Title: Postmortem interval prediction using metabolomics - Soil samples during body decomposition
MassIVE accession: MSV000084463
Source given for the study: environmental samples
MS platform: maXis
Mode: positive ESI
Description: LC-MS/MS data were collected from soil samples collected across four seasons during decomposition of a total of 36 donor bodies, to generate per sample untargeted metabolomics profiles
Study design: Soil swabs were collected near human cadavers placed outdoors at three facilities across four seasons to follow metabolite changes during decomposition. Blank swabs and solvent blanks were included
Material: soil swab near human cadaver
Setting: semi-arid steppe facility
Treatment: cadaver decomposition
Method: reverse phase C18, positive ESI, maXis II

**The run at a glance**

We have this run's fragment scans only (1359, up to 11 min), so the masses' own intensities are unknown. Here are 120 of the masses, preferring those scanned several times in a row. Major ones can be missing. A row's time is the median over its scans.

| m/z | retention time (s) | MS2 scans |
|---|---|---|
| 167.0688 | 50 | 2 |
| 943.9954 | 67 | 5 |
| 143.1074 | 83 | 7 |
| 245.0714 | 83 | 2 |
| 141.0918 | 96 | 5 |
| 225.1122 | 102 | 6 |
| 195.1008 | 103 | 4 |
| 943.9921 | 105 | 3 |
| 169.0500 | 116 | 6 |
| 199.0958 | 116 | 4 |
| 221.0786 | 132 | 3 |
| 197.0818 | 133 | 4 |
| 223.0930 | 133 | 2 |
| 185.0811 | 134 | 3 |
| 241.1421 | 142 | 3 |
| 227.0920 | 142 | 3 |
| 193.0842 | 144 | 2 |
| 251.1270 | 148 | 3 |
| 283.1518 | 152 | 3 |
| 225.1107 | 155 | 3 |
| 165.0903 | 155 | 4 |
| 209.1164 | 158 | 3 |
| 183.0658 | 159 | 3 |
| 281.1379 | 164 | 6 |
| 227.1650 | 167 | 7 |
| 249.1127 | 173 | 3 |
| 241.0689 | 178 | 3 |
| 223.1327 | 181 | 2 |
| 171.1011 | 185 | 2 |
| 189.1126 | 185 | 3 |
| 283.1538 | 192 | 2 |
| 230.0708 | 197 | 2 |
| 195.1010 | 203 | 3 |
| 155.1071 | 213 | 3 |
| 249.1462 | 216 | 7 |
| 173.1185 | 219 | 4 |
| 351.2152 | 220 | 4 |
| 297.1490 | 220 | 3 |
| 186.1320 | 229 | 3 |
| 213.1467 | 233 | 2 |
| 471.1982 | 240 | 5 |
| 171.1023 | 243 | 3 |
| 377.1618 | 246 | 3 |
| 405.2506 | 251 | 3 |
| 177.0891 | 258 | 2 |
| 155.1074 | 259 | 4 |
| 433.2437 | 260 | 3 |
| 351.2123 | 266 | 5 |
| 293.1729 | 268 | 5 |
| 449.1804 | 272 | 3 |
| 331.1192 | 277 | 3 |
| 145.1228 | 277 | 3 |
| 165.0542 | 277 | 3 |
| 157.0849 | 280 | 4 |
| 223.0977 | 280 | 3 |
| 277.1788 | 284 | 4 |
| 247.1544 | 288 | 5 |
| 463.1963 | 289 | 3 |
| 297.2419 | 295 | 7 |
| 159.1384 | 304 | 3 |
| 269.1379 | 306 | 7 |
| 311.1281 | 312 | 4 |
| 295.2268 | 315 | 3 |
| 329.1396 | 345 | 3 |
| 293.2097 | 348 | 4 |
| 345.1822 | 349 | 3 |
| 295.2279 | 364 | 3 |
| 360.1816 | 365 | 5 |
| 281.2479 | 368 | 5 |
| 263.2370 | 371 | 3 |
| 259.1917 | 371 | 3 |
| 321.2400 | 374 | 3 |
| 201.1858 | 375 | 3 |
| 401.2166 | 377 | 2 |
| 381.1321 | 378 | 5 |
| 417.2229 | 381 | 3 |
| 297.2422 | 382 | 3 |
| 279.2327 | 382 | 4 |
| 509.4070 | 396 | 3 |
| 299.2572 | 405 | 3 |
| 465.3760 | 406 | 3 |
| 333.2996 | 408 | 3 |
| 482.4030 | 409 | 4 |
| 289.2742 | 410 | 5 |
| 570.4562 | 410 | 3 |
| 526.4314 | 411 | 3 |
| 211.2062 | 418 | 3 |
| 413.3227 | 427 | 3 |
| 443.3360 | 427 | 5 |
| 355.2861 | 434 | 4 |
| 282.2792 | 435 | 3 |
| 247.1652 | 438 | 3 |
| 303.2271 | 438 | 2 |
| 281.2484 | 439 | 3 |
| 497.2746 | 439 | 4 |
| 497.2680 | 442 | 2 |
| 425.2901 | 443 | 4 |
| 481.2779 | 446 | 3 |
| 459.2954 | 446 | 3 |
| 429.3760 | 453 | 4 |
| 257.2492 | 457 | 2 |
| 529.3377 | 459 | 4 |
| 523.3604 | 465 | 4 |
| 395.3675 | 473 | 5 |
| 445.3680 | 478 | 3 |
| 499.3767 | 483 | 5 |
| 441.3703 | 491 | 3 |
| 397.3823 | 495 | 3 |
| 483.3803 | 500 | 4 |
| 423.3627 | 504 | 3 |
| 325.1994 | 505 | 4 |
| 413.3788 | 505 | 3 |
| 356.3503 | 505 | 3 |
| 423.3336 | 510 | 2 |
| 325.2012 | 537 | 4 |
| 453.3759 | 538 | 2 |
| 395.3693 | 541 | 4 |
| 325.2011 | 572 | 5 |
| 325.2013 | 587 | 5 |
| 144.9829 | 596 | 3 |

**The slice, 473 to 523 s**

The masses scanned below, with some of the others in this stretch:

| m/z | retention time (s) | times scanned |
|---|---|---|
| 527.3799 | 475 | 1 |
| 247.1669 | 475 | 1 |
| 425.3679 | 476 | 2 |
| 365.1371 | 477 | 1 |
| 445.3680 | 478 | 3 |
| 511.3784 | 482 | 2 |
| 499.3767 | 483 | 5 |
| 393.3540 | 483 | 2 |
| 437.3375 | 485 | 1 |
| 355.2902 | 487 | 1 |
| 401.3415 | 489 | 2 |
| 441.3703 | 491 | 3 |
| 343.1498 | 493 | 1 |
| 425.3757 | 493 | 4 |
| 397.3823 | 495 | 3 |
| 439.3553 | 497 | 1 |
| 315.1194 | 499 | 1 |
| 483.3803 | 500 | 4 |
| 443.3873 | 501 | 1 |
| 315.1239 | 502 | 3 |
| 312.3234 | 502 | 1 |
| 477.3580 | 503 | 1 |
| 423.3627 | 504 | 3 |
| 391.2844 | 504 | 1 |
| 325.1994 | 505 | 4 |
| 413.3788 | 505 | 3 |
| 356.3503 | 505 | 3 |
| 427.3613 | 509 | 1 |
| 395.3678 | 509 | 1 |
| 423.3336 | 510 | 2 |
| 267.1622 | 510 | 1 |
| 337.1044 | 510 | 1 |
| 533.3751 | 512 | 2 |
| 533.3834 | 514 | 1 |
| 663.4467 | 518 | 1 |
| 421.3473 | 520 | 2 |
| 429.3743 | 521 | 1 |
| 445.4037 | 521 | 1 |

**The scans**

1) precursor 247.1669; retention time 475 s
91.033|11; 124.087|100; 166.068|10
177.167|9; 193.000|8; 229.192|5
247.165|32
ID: Ion formula probably C16H23O2+. This scan alone may not settle the call. (p = 0.79)

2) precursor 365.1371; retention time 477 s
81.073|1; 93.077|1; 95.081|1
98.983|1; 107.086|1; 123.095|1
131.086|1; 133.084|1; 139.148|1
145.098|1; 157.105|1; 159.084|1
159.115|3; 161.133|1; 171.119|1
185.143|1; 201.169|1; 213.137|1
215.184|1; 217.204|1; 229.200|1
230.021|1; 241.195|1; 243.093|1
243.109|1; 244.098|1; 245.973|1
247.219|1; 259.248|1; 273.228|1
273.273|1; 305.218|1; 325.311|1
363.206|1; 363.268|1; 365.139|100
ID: Ion formula probably C20H22NaO5+. Another ion of the same compound would help confirm this.

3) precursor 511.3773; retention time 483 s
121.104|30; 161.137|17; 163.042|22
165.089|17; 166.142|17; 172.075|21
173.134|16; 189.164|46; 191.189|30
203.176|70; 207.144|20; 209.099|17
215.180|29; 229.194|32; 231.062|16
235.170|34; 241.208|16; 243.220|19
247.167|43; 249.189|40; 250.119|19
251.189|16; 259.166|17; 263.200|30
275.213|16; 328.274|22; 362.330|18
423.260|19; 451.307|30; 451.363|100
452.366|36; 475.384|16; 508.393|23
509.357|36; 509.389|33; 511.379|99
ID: Ion formula probably C33H51O4+. This scan alone may not settle the call. Some main peaks are unassigned, so the spectrum may be mixed.

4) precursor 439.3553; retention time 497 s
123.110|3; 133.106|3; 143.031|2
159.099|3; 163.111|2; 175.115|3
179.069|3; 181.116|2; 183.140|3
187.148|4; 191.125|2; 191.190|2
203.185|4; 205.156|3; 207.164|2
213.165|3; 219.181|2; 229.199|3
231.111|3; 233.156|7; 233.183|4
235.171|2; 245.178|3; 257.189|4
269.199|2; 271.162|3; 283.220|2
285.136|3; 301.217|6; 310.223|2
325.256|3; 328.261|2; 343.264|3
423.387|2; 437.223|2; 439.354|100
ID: Ion formula probably C30H47O2+. This scan alone may not settle the call.

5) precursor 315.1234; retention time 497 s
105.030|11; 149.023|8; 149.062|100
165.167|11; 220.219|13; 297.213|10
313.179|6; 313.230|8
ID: Tentatively Diethylene glycol dibenzoate, O=C(OCCOCCOC(=O)c1ccccc1)c1ccccc1 (C18H18O5, [M+H]+). Some main peaks are unassigned, so the spectrum may be mixed.

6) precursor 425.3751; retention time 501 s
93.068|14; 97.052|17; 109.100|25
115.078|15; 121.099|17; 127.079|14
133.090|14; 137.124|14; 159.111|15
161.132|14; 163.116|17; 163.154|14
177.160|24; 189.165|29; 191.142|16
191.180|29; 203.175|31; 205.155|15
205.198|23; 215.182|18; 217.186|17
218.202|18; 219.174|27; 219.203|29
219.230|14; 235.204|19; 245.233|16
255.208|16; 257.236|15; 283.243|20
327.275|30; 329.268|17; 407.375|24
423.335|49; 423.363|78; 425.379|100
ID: Ion formula probably C30H49O+.

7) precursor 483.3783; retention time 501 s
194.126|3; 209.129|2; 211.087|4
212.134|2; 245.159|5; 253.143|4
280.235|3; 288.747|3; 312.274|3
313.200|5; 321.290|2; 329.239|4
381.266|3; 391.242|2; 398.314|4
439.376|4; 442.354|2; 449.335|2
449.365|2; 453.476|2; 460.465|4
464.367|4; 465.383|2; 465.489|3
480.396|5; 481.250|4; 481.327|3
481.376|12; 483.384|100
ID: Ion formula probably C30H52NaO3+. Another ion of the same compound would help confirm this.

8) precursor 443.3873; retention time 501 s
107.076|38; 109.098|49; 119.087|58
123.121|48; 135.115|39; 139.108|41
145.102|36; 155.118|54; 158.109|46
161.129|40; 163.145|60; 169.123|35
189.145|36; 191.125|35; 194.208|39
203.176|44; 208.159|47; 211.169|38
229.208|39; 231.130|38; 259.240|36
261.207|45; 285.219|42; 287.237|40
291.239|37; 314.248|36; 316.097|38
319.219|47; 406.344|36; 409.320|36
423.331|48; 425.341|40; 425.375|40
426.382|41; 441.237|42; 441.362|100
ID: Ion formula probably C30H51O2+. Some main peaks are unassigned, so the spectrum may be mixed.

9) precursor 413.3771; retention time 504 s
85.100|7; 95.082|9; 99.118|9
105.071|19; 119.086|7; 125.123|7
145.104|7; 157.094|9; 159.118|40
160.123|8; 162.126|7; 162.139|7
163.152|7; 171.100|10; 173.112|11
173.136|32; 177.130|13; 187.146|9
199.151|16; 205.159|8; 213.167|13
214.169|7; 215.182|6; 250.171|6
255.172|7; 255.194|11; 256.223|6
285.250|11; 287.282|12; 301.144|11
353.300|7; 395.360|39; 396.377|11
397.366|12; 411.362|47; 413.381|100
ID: Ion formula probably C29H49O+.

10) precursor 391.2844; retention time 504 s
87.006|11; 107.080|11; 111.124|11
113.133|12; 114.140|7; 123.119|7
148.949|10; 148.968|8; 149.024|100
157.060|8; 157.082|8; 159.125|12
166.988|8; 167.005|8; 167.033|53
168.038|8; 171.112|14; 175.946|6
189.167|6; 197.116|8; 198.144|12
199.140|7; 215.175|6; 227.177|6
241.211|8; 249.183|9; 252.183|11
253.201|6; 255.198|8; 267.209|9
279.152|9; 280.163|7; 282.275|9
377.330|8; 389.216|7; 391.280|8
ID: C24H39O4+; most likely C24H38O4 as [M+H]+. No structure assigned. (p = 0.80). Likely class: Benzene and substituted derivatives.
Fragment ions:
- 87.006 C3H3O3+
- 113.133 C8H17+
- 149.024 C8H5O3+
- 167.033 C8H7O4+
- 197.116 C11H17O3+
- 227.177 C17H23+
- 249.183 C16H25O2+
- 255.198 C15H27O3+
- 391.280 C24H39O4+ precursor

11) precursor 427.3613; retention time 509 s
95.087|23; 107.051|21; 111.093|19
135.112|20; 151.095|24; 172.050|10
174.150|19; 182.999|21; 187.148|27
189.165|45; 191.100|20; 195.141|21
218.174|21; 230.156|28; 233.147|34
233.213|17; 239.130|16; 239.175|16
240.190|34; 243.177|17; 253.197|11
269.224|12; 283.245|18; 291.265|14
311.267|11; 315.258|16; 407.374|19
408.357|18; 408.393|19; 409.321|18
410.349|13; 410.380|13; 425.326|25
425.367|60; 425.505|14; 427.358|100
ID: By mass alone: 111.093 C6H11N2+, 95.087 C7H11+.

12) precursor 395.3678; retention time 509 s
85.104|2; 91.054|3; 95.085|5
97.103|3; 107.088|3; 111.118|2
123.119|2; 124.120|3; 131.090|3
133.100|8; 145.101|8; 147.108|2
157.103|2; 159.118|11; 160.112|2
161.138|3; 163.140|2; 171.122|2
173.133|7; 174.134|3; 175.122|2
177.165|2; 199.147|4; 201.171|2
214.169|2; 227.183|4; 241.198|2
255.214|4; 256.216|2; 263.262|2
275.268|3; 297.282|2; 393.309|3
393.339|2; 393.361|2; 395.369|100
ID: Ion formula probably C29H47+. (p = 0.58).
Fragment ions:
- 91.054 C7H7+
- 95.085 C7H11+
- 97.103 C7H13+
- 111.118 C8H15+
- 133.100 C10H13+
- 145.101 C11H13+
- 157.103 C12H13+
- 159.118 C12H15+
- 173.133 C13H17+
- 177.165 C13H21+
- 199.147 C15H19+
- 255.214 C19H27+
Chance of each structure:
- Ikshusterol, CCC(CCC(C)C1CCC2C3C(O)C=C4CC(O)CCC4(C)C3CCC12C)C(C)C as [M+H-2H2O]+, p=12%
- CCC(CCC(C)C1CCC2C3C=CC4=CC=CCC4(C)C3CCC12C)C(C)C as [M+H]+, p=7%
- CCC(C=CC(C)C1CCC2C3CC=C4CC=CCC4(C)C3CCC12C)C(C)C as [M+H]+, p=6%
- none of these, p=75%

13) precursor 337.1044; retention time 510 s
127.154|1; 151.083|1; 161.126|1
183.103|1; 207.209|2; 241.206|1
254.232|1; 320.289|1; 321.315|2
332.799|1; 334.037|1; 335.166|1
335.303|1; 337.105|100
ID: The ion is C18H18NaO5+. Another ion of the same compound would help confirm this.

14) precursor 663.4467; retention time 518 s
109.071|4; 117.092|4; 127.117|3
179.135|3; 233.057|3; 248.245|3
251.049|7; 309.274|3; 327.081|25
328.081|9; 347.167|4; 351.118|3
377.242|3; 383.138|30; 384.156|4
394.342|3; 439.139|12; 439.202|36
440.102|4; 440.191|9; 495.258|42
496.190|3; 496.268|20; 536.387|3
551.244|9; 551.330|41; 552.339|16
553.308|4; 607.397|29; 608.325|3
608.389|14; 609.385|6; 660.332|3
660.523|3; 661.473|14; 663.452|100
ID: [M+H]+ of C42H63O4P, probably Tris(2,4-di-tert-butylphenyl)phosphate, CC(C)(C)c1ccc(OP(=O)(Oc2ccc(C(C)(C)C)cc2C(C)(C)C)Oc2ccc(C(C)(C)C)cc2C(C)(C)C)c(C(C)(C)C)c1. (p = 0.76). Likely class: Organic phosphoric acids and derivatives.
Fragment ions:
- 383.138 C22H24O4P+
- 439.202 C26H32O4P+
- 551.330 C34H48O4P+
- 607.397 C38H56O4P+ (C4H8 lost)
- 663.452 C42H64O4P+ precursor
Chance of each structure for C42H63O4P [M+H]+:
- Tris(2,4-di-tert-butylphenyl)phosphate, CC(C)(C)c1ccc(OP(=O)(Oc2ccc(C(C)(C)C)cc2C(C)(C)C)Oc2ccc(C(C)(C)C)cc2C(C)(C)C)c(C(C)(C)C)c1, p=76%
- none of these, p=24%

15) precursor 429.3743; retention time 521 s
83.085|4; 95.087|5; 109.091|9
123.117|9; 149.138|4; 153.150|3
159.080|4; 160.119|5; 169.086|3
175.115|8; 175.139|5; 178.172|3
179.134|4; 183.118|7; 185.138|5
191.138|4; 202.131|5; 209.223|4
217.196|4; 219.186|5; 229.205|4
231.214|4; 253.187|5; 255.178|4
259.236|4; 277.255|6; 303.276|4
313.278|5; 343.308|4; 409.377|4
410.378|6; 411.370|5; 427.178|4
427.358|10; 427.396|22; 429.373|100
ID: Ion formula probably C29H49O2+. This scan alone may not settle the call.

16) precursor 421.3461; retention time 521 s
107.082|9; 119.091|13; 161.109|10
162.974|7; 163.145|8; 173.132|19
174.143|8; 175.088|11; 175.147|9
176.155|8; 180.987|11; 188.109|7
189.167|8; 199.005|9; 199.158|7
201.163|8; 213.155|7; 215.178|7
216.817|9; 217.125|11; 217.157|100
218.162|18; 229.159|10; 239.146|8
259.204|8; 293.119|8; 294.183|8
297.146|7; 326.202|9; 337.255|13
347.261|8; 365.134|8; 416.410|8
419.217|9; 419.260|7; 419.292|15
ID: Ion formula probably C30H45O+. This scan alone may not settle the call. (p = 0.80).
Fragment ions:
- 173.132 C13H17+
- 175.147 C13H19+
- 201.163 C15H21+
- 215.178 C16H23+
- 217.157 C15H21O+
- 229.159 C16H21O+
- 239.146 C17H19O+
- 259.204 C18H27O+
- 337.255 C24H33O+ (C6H12 lost)

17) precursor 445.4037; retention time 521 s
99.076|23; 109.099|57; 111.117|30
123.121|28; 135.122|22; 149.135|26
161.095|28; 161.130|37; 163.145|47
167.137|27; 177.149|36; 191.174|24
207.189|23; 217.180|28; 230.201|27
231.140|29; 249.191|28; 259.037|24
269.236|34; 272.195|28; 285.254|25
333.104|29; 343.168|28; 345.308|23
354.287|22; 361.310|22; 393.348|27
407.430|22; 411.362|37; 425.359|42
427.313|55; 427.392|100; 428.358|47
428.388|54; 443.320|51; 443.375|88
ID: Ion formula probably C30H53O2+. Some main peaks are unassigned, so the spectrum may be mixed.

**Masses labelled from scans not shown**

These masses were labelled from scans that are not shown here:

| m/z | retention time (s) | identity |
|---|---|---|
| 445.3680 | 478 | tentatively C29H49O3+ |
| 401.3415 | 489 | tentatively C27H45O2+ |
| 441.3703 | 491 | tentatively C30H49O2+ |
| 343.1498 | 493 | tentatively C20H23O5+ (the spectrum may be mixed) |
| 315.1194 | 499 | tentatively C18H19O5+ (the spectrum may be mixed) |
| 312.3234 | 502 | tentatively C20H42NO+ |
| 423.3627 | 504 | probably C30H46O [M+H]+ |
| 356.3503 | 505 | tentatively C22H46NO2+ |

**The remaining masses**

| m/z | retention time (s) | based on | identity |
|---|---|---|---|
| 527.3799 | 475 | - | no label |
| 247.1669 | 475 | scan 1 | tentatively C16H23O2+ |
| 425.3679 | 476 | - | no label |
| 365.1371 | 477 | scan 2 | tentatively C20H22NaO5+ |
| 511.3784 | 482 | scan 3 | tentatively C33H51O4+ (the spectrum may be mixed) |
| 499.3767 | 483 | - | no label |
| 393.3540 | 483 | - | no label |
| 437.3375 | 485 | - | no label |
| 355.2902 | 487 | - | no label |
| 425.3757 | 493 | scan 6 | tentatively C30H49O+ |
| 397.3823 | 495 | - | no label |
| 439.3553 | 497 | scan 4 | tentatively C30H47O2+ |
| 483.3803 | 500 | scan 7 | tentatively C30H52NaO3+ |
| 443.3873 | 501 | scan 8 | tentatively C30H51O2+ (the spectrum may be mixed) |
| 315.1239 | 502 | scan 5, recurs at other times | tentatively Diethylene glycol dibenzoate, C18H18O5 [M+H]+ (the spectrum may be mixed), usually a lab contaminant (perhaps background, or a peak's tail) |
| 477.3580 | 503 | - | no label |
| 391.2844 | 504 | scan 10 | probably C24H38O4 [M+H]+ |
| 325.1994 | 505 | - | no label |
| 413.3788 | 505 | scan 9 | tentatively C29H49O+ |
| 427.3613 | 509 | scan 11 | no label |
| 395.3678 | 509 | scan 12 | tentatively C29H47+ |
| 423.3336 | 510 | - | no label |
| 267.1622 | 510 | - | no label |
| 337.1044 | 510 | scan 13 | probably C18H18NaO5+ |
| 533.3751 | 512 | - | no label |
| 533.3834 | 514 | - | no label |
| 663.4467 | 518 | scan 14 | likely Tris(2,4-di-tert-butylphenyl)phosphate, C42H63O4P [M+H]+, usually a lab contaminant |
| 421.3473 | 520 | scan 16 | tentatively C30H45O+ |
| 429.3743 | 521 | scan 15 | tentatively C29H49O2+ |
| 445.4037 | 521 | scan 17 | tentatively C30H53O2+ (the spectrum may be mixed) |